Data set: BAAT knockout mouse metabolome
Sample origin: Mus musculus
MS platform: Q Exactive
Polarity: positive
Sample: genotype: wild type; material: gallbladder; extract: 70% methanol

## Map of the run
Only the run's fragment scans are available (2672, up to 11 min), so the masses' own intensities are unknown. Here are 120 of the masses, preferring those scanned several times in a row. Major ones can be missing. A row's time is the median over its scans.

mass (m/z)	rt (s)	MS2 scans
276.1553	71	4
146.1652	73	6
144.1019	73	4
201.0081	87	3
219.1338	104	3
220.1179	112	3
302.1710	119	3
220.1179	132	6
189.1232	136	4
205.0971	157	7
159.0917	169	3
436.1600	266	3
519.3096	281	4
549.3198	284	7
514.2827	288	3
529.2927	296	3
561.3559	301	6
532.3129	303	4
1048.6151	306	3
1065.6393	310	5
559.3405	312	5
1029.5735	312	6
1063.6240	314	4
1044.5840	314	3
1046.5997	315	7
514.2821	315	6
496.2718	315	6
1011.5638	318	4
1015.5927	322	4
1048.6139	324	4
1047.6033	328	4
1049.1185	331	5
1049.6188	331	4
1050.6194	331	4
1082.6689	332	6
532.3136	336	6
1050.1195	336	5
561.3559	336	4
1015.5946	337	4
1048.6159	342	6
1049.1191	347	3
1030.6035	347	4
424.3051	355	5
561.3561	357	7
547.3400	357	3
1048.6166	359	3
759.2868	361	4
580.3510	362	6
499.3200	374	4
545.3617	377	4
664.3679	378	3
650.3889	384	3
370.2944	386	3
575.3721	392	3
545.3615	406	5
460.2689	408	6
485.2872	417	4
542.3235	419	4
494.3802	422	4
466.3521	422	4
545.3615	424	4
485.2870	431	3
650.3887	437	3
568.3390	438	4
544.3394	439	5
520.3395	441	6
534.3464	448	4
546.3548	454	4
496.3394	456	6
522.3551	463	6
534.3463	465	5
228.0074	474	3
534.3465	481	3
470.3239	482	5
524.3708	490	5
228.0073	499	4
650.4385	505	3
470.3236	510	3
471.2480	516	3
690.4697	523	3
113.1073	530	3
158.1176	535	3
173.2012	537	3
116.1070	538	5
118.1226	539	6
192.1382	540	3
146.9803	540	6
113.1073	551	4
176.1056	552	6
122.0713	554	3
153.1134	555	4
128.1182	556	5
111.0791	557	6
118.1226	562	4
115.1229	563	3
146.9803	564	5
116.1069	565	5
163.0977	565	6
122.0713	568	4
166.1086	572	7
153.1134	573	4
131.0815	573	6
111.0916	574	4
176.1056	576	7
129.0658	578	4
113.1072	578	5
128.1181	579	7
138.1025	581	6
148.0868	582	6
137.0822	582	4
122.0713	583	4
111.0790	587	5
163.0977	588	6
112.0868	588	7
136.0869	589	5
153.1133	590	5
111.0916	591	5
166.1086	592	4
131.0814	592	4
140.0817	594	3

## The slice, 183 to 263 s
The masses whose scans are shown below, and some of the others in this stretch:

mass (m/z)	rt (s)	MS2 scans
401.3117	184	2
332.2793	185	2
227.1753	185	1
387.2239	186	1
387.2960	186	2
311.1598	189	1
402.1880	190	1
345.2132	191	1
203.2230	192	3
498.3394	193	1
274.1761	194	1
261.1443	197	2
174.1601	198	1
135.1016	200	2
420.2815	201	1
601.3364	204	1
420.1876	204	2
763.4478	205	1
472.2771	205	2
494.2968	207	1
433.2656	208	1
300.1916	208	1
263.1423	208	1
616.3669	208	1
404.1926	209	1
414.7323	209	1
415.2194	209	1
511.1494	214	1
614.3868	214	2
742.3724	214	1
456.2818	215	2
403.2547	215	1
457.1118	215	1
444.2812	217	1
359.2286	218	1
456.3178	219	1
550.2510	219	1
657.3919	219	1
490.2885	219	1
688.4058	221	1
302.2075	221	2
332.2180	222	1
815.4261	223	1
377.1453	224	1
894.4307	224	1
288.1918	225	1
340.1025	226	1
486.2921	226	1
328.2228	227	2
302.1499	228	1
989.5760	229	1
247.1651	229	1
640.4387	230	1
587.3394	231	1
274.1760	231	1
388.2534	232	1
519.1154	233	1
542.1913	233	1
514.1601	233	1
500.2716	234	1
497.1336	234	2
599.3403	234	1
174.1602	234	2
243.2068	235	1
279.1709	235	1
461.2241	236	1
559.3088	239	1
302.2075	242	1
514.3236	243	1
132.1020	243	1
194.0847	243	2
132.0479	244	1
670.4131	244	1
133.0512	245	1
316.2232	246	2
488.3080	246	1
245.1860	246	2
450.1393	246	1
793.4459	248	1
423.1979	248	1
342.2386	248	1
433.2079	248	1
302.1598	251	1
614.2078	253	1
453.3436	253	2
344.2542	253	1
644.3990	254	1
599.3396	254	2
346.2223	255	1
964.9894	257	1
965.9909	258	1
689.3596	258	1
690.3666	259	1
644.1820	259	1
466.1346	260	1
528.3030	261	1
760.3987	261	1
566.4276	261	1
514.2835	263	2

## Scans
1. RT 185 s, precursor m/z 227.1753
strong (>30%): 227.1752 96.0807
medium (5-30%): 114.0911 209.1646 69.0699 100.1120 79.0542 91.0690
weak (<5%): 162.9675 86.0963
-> Composition C12H23N2O2+; not identified further. Confidence 0.99.

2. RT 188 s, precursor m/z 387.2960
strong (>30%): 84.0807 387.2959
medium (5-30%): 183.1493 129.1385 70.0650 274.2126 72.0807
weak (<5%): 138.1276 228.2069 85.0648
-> Ion C19H39N4O4+, likely [M+H]+ of C19H38N4O4; structure open. Confidence 0.96. Likely class: Carboxylic acids and derivatives.

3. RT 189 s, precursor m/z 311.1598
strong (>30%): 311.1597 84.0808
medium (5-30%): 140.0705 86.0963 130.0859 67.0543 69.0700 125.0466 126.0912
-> Ion C15H23N2O5+, likely [M+H]+ of C15H22N2O5; structure open. Confidence 0.87. Likely class: Carboxylic acids and derivatives.

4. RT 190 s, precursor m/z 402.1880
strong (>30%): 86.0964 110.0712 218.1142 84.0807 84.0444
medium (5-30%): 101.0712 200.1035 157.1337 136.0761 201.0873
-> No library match. Formula: undetermined. Low-mass fragments fit 110.0712 C5H8N3+, 101.0712 C4H9N2O+, 86.0964 C5H12N+, 84.0807 C5H10N+, 84.0444 C4H6NO+. Commonly read as 110.0712 (histidine immonium), 86.0964 (leucine or isoleucine immonium), 84.0807 (lysine or pipecolate immonium), though other structures fit.

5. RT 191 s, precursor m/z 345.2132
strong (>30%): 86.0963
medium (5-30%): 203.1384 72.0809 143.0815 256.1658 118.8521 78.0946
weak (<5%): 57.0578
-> Ion C15H29N4O5+, likely [M+H]+ of C15H28N4O5; structure open. Confidence 0.97. Likely class: Polypeptides.
Candidates for C15H28N4O5 [M+H]+, with the chance of each:
- CC(C)CC(NC(=O)C(C)NC(=O)C(C)N)C(=O)NC(C)C(=O)O (in silico) 13%
- CCC(C)C(NC(=O)C(C)NC(=O)C(C)N)C(=O)NC(C)C(=O)O (in silico) 7%
- something else 80%

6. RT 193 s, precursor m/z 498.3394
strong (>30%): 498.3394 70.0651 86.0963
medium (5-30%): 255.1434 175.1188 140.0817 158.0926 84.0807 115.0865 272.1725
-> Ion C23H44N7O5+, likely [M+H]+ of C23H43N7O5; structure open. Confidence 0.97. Likely class: Polypeptides.
Candidates for C23H43N7O5 [M+H]+, with the chance of each:
- CCC(C)C(N)C(=O)NC(C(=O)N1CCCC1C(=O)NC(CCCNC(=N)N)C(=O)O)C(C)CC (in silico) 6%
- CCC(C)C(NC(=O)C(N)CC(C)C)C(=O)N1CCCC1C(=O)NC(CCCNC(=N)N)C(=O)O (in silico) 4%
- CCC(C)C(N)C(=O)NC(CC(C)C)C(=O)N1CCCC1C(=O)NC(CCCNC(=N)N)C(=O)O (in silico) 4%
- something else 86%

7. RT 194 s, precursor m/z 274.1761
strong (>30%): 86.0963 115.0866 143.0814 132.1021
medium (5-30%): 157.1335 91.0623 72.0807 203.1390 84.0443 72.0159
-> Ion C12H24N3O4+, likely [M+H]+ of C12H23N3O4; structure open. Confidence 0.98.
Candidates for C12H23N3O4 [M+H]+, with the chance of each:
- Ala-Ala-Leu, CC(C)CC(NC(=O)C(C)NC(=O)C(C)N)C(=O)O 19%
- Ala-Ala-Ile, CCC(C)C(NC(=O)C(C)NC(=O)C(C)N)C(=O)O 14%
- something else 67%

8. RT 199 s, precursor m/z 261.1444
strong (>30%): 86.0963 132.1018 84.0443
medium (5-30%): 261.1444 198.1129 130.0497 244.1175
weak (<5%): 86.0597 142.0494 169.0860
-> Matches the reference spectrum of gamma-Glutamylleucine. Formula C11H20N2O5, ion [M+H]+, structure CC(C)CC(NC(=O)CCC(N)C(=O)O)C(=O)O. Stereochemistry is not determined. Belongs to Organic acids and derivatives / Carboxylic acids and derivatives.

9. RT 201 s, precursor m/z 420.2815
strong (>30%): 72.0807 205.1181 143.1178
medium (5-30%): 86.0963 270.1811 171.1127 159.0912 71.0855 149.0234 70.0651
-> Best ion formula, uncertain: C18H38N5O6+. Another ion of the same compound would help confirm this. Confidence 0.60.

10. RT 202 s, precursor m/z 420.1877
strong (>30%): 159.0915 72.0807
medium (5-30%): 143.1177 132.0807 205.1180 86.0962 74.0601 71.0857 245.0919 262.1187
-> Best ion formula, uncertain: C19H26N5O6+. Confidence 0.56.

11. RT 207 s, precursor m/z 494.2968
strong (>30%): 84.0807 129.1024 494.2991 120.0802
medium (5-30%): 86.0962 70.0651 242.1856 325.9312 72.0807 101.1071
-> Ion C24H40N5O6+, likely [M+H]+ of C24H39N5O6; structure open. Confidence 0.92. Likely class: Polypeptides. This scan alone may not settle the call.

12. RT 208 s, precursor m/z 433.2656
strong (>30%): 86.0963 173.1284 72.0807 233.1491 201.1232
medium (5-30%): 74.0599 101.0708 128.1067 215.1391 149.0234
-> Ion C19H37N4O7+, likely [M+H]+ of C19H36N4O7; structure open. Confidence 0.97.
Candidates for C19H36N4O7 [M+H]+, with the chance of each:
- CC(C)CC(NC(=O)C(NC(=O)C(N)C(C)O)C(C)C)C(=O)NC(C(=O)O)C(C)O (in silico) 8%
- CCC(C)C(NC(=O)C(NC(=O)C(N)C(C)O)C(C)C)C(=O)NC(C(=O)O)C(C)O (in silico) 3%
- something else 89%

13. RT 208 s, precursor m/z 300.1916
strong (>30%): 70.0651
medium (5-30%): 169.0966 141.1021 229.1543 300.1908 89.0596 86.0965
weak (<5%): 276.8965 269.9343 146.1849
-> Ion C14H26N3O4+, likely [M+H]+ of C14H25N3O4; structure open. Confidence 0.96.
Candidates for C14H25N3O4 [M+H]+, with the chance of each:
- Ala-Pro-Ile, CCC(C)C(NC(=O)C1CCCN1C(=O)C(C)N)C(=O)O 48%
- Ala-Pro-Leu, CC(C)CC(NC(=O)C1CCCN1C(=O)C(C)N)C(=O)O 12%
- something else 40%

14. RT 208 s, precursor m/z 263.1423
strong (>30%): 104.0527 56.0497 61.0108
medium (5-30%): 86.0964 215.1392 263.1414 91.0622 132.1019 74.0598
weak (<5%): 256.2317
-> Ion C11H23N2O3S+, likely [M+H]+ of C11H22N2O3S; structure open. Confidence 0.99. Likely class: Carboxylic acids and derivatives.

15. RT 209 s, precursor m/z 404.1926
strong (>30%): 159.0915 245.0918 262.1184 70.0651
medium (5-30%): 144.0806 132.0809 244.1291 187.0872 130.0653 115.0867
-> Ion C19H26N5O5+, likely [M+H]+ of C19H25N5O5; structure open. Confidence 0.96. Likely class: Polypeptides.
Candidates for C19H25N5O5 [M+H]+, with the chance of each:
- CC(N)C(=O)NC(C)C(=O)NC(Cc1c[nH]c2ccccc12)C(=O)NCC(=O)O (in silico) 22%
- something else 78%

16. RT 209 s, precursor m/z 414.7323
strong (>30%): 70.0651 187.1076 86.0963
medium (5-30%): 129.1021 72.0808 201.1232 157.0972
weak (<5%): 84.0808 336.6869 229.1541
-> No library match. Formula: undetermined. Low-mass fragments fit 157.0972 C7H13N2O2+, 129.1021 C6H13N2O+, 86.0963 C5H12N+, 72.0808 C4H10N+, 70.0651 C4H8N+. Commonly read as 86.0963 (leucine or isoleucine immonium), 70.0651 (proline immonium), though other structures fit.

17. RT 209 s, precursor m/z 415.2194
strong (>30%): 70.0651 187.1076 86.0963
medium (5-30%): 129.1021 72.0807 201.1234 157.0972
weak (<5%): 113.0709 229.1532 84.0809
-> Ion C18H31N4O7+, likely [M+H]+ of C18H30N4O7; structure open. Confidence 0.97.

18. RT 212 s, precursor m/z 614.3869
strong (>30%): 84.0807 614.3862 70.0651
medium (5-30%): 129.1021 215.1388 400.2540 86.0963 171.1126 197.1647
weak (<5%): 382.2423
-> Ion C28H52N7O8+, likely [M+H]+ of C28H51N7O8; structure open. Confidence 0.98. Likely class: Polypeptides.

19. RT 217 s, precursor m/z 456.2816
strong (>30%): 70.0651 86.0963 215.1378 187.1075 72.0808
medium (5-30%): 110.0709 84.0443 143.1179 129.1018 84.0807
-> Composition C21H38N5O6+; not identified further. Confidence 1.00. Likely class: Polypeptides.

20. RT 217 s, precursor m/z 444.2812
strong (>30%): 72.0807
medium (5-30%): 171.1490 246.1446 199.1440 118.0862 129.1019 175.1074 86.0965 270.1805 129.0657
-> Ion C20H38N5O6+, likely [M+H]+ of C20H37N5O6; structure open. Confidence 0.99. Likely class: Polypeptides.
Candidates for C20H37N5O6 [M+H]+, with the chance of each:
- CC(NC(=O)C(NC(=O)C(N)C(C)C)C(C)C)C(=O)NCC(=O)NC(C(=O)O)C(C)C (in silico) 21%
- something else 79%

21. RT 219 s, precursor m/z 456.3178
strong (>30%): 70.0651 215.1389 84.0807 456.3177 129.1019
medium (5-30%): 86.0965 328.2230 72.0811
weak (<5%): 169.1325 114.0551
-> Ion C22H42N5O5+, likely [M+H]+ of C22H41N5O5; structure open. Confidence 0.96.

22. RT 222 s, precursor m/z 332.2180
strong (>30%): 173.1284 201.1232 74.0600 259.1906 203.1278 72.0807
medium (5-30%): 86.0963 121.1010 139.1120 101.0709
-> Ion C15H30N3O5+, likely [M+H]+ of C15H29N3O5; structure open. Confidence 0.98.
Candidates for C15H29N3O5 [M+H]+, with the chance of each:
- Thr-Val-Ile, CCC(C)C(NC(=O)C(NC(=O)C(N)C(C)O)C(C)C)C(=O)O 21%
- Thr-Val-Leu, CC(C)CC(NC(=O)C(NC(=O)C(N)C(C)O)C(C)C)C(=O)O 17%
- something else 62%

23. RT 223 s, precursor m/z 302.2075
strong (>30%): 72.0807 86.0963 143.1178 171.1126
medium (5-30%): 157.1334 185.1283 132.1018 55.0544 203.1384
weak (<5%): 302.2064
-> Ion C14H28N3O4+, likely [M+H]+ of C14H27N3O4; structure open. Confidence 0.98.
Candidates for C14H27N3O4 [M+H]+, with the chance of each:
- Ala-Val-Ile, CCC(C)C(NC(=O)C(NC(=O)C(C)N)C(C)C)C(=O)O 17%
- Ala-Val-Leu, CC(C)CC(NC(=O)C(NC(=O)C(C)N)C(C)C)C(=O)O 12%
- something else 71%

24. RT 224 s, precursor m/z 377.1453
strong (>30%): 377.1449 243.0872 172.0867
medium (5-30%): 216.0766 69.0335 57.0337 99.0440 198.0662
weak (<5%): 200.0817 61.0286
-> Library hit: Riboflavin; C17H20N4O6; [M+H]+; Cc1cc2nc3c(=O)[nH]c(=O)nc-3n(CC(O)C(O)C(O)CO)c2cc1C. Isomers are not excluded. Class: Organoheterocyclic compounds > Pteridines and derivatives.

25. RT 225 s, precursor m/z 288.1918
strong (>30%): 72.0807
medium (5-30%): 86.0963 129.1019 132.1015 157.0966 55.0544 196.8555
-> Ion C13H26N3O4+, likely [M+H]+ of C13H25N3O4; structure open. Confidence 0.97. Likely class: Polypeptides.
Candidates for C13H25N3O4 [M+H]+, with the chance of each:
- Val-Gly-Ile, CCC(C)C(NC(=O)CNC(=O)C(N)C(C)C)C(=O)O 36%
- Val-Gly-Leu, CC(C)CC(NC(=O)CNC(=O)C(N)C(C)C)C(=O)O 9%
- something else 55%

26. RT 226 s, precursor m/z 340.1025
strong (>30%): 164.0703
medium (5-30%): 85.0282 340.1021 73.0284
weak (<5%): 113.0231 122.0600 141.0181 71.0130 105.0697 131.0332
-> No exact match. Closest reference: Acetaminophen glucuronide, CC(=O)Nc1ccc(OC2OC(C(=O)O)C(O)C(O)C2O)cc1 ([M+H]+ 328.1027), shifted by +12.0000 (+C). Ion C15H18NO8+, neutral C15H17NO8. The scaffold is a hypothesis.

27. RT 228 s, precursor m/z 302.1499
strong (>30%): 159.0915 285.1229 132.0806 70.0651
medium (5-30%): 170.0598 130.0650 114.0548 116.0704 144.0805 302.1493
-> Level 3: C16H19N3O3 | [M+H]+ | trp-pro or isomer | c1ccc2[nH]cc(CC(N)C(=O)N3CCCC3C(=O)O)c2c1. (Carboxylic acids and derivatives)

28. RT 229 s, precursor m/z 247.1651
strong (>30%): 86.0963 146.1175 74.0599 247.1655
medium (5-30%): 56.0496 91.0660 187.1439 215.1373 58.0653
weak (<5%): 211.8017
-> Ion C11H23N2O4+, likely [M+H]+ of C11H22N2O4; structure open. Confidence 0.98. Likely class: Carboxylic acids and derivatives.
Candidates for C11H22N2O4 [M+H]+, with the chance of each:
- COC(=O)C(CC(C)C)NC(=O)C(N)C(C)O (in silico) 10%
- CCC(C)C(NC(=O)C(N)C(C)O)C(=O)OC (in silico) 3%
- something else 87%

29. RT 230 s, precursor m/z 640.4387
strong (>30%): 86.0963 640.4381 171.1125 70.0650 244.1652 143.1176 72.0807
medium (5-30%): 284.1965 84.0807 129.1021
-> Ion C31H58N7O7+, likely [M+H]+ of C31H57N7O7; structure open. Confidence 1.00.

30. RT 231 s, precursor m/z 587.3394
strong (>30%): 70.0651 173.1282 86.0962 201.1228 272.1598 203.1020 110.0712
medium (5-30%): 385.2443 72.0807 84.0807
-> Ion C26H47N6O9+, likely [M+H]+ of C26H46N6O9; structure open. Confidence 0.98. Likely class: Polypeptides.

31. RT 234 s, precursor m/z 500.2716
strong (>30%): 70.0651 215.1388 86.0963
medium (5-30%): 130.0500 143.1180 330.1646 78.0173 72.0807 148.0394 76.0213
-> Best ion formula, uncertain: C22H38N5O8+. Another ion of the same compound would help confirm this. Confidence 0.66.

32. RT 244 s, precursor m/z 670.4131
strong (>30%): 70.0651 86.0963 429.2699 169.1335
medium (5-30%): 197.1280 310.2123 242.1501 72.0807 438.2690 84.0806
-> Best ion formula, uncertain: C31H56N7O9+. Confidence 0.78.

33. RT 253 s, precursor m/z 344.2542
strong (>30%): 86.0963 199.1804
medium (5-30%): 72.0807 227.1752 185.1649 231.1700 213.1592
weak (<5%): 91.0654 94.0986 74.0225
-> Ion C17H34N3O4+, likely [M+H]+ of C17H33N3O4; structure open. Confidence 0.98.
Candidates for C17H33N3O4 [M+H]+, with the chance of each:
- Ile-Ile-Val, CCC(C)C(N)C(=O)NC(C(=O)NC(C(=O)O)C(C)C)C(C)CC 18%
- Leu-Ile-Val, CCC(C)C(NC(=O)C(N)CC(C)C)C(=O)NC(C(=O)O)C(C)C 7%
- Ile-Leu-Val, CCC(C)C(N)C(=O)NC(CC(C)C)C(=O)NC(C(=O)O)C(C)C 7%
- Leu-Leu-Val, CC(C)CC(N)C(=O)NC(CC(C)C)C(=O)NC(C(=O)O)C(C)C 5%
- something else 63%

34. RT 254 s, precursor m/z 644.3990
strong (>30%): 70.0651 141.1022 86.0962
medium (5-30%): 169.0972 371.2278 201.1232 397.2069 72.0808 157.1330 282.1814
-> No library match. Formula: undetermined. Low-mass fragments fit 169.0972 C8H13N2O2+, 141.1022 C7H13N2O+, 86.0962 C5H12N+, 72.0808 C4H10N+, 70.0651 C4H8N+. Commonly read as 86.0962 (leucine or isoleucine immonium), 70.0651 (proline immonium), though other structures fit.

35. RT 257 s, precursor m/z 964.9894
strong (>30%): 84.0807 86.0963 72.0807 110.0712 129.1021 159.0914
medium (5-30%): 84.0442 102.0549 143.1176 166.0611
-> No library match. Formula: undetermined. Low-mass fragments fit 129.1021 C6H13N2O+, 110.0712 C5H8N3+, 86.0963 C5H12N+, 84.0807 C5H10N+, 72.0807 C4H10N+. Commonly read as 110.0712 (histidine immonium), 86.0963 (leucine or isoleucine immonium), 84.0807 (lysine or pipecolate immonium), though other structures fit.

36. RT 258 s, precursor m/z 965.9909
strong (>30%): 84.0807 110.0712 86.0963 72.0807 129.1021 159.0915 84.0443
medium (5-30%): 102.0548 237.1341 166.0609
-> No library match. Formula: undetermined. Low-mass fragments fit 129.1021 C6H13N2O+, 110.0712 C5H8N3+, 86.0963 C5H12N+, 84.0807 C5H10N+, 72.0807 C4H10N+. Commonly read as 110.0712 (histidine immonium), 86.0963 (leucine or isoleucine immonium), 84.0807 (lysine or pipecolate immonium), though other structures fit.

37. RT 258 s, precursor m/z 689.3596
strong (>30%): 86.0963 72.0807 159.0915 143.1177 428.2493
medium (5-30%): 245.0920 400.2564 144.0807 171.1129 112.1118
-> Best ion formula, uncertain: C32H49N8O9+. Confidence 0.59.

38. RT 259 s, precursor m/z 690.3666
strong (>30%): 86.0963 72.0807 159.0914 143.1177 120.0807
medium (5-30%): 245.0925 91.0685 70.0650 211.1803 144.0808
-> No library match. Formula: undetermined. Low-mass fragments fit 159.0914 C10H11N2+, 143.1177 C7H15N2O+, 120.0807 C8H10N+, 86.0963 C5H12N+, 72.0807 C4H10N+. Commonly read as 159.0914 (tryptophan immonium), 120.0807 (phenylalanine immonium), 86.0963 (leucine or isoleucine immonium), though other structures fit.

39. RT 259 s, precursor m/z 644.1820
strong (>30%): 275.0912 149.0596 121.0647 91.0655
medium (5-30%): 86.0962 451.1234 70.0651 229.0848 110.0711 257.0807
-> Best ion formula, uncertain: C27H34NO17+. Confidence 0.82.

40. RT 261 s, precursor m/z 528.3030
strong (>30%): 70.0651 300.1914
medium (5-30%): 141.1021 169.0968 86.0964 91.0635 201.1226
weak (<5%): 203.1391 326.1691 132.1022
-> Ion C24H42N5O8+, likely [M+H]+ of C24H41N5O8; structure open. Confidence 0.87. Likely class: Polypeptides.

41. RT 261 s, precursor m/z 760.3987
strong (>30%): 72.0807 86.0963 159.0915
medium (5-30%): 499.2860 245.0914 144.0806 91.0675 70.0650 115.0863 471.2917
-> Ion C35H54N9O10+, likely [M+H]+ of C35H53N9O10; structure open. Confidence 0.72.

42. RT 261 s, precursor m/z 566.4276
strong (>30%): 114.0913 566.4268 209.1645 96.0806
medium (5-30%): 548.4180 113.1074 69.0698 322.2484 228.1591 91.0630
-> Tentatively O=C1CCCCCNC(=O)CCCCCNC(=O)CCCCCNC(=O)CCCCCNC(=O)CCCCCN1 (C30H55N5O5, [M+H]+). Confidence 0.56.
Candidates for C30H55N5O5 [M+H]+, with the chance of each:
- O=C1CCCCCNC(=O)CCCCCNC(=O)CCCCCNC(=O)CCCCCNC(=O)CCCCCN1 56%
- something else 44%

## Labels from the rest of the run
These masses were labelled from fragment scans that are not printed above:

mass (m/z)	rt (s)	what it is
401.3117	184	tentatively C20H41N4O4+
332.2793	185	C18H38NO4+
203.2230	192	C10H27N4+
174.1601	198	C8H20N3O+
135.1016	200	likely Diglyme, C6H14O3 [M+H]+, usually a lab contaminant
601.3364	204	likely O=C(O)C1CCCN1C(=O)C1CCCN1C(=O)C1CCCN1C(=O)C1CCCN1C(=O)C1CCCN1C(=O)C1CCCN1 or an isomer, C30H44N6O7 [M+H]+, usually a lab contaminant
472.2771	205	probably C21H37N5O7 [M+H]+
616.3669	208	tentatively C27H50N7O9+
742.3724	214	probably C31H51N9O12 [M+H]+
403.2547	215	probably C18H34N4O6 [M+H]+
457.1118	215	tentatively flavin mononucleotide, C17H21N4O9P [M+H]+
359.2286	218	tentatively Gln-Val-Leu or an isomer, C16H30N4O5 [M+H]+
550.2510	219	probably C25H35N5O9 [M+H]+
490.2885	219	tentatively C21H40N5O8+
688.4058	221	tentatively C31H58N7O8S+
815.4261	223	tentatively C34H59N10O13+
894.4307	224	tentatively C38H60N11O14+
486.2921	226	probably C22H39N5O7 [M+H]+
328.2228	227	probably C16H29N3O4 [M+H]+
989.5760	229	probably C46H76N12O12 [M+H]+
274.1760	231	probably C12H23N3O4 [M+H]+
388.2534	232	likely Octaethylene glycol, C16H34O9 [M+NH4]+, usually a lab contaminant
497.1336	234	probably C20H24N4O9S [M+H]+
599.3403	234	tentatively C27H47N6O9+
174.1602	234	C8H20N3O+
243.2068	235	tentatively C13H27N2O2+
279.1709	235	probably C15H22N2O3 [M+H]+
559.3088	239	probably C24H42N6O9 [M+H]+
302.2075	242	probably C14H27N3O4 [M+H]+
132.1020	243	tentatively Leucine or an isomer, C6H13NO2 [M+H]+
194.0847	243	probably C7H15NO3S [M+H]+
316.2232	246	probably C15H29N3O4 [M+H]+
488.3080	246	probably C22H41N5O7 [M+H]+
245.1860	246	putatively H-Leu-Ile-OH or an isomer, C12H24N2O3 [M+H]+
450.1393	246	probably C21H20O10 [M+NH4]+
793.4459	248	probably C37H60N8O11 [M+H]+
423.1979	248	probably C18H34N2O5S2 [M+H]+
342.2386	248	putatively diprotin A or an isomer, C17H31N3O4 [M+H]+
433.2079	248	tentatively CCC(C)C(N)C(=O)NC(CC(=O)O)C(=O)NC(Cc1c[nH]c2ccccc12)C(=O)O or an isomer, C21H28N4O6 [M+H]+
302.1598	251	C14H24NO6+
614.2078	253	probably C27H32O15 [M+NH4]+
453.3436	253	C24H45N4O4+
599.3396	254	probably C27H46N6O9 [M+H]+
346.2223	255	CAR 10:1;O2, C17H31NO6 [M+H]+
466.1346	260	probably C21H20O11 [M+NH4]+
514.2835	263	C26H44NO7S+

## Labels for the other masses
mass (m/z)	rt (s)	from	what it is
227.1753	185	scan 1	C12H23N2O2+
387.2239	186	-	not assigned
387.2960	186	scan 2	probably C19H38N4O4 [M+H]+
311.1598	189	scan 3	probably C15H22N2O5 [M+H]+
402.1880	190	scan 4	not assigned
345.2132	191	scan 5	probably C15H28N4O5 [M+H]+
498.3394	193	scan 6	probably C23H43N7O5 [M+H]+
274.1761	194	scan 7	probably C12H23N3O4 [M+H]+
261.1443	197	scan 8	putatively gamma-Glutamylleucine or an isomer, C11H20N2O5 [M+H]+
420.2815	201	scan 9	tentatively C18H38N5O6+
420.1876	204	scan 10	tentatively C19H26N5O6+
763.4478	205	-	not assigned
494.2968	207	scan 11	probably C24H39N5O6 [M+H]+
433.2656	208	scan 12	probably C19H36N4O7 [M+H]+
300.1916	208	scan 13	probably C14H25N3O4 [M+H]+
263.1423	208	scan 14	probably C11H22N2O3S [M+H]+
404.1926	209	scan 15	probably C19H25N5O5 [M+H]+
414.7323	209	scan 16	not assigned
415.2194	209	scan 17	probably C18H30N4O7 [M+H]+
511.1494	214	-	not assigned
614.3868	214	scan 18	probably C28H51N7O8 [M+H]+
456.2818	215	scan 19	C21H38N5O6+
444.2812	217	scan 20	probably C20H37N5O6 [M+H]+
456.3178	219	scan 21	probably C22H41N5O5 [M+H]+
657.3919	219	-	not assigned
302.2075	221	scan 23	probably C14H27N3O4 [M+H]+
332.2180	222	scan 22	probably C15H29N3O5 [M+H]+
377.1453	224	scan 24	putatively Riboflavin, C17H20N4O6 [M+H]+
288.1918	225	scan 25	probably C13H25N3O4 [M+H]+
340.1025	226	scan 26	probably C15H17NO8 [M+H]+
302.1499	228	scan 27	tentatively trp-pro or an isomer, C16H19N3O3 [M+H]+
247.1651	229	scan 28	probably C11H22N2O4 [M+H]+
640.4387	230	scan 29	probably C31H57N7O7 [M+H]+
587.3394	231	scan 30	probably C26H46N6O9 [M+H]+
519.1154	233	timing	probably [M+Na]+ of the molecule that gives 497.1336 (C20H24N4O9S)
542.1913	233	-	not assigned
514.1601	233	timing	probably [M+NH4]+ of the molecule that gives 497.1336 (C20H24N4O9S)
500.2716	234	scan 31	tentatively C22H38N5O8+
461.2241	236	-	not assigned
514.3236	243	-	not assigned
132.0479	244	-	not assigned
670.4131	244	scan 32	tentatively C31H56N7O9+
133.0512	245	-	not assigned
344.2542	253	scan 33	probably C17H33N3O4 [M+H]+
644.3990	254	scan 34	not assigned
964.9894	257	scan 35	not assigned
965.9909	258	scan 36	not assigned
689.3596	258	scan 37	tentatively C32H49N8O9+
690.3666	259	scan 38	not assigned
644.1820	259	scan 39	tentatively C27H34NO17+
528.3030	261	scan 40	probably C24H41N5O8 [M+H]+
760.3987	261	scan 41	probably C35H53N9O10 [M+H]+
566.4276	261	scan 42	tentatively O=C1CCCCCNC(=O)CCCCCNC(=O)CCCCCNC(=O)CCCCCNC(=O)CCCCCN1, C30H55N5O5 [M+H]+, usually a lab contaminant

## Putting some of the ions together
- At 234 s, 3 masses probably come from one molecule, C20H24N4O9S: 497.1336 [M+H]+, 519.1154 [M+Na]+ and 514.1601 [M+NH4]+.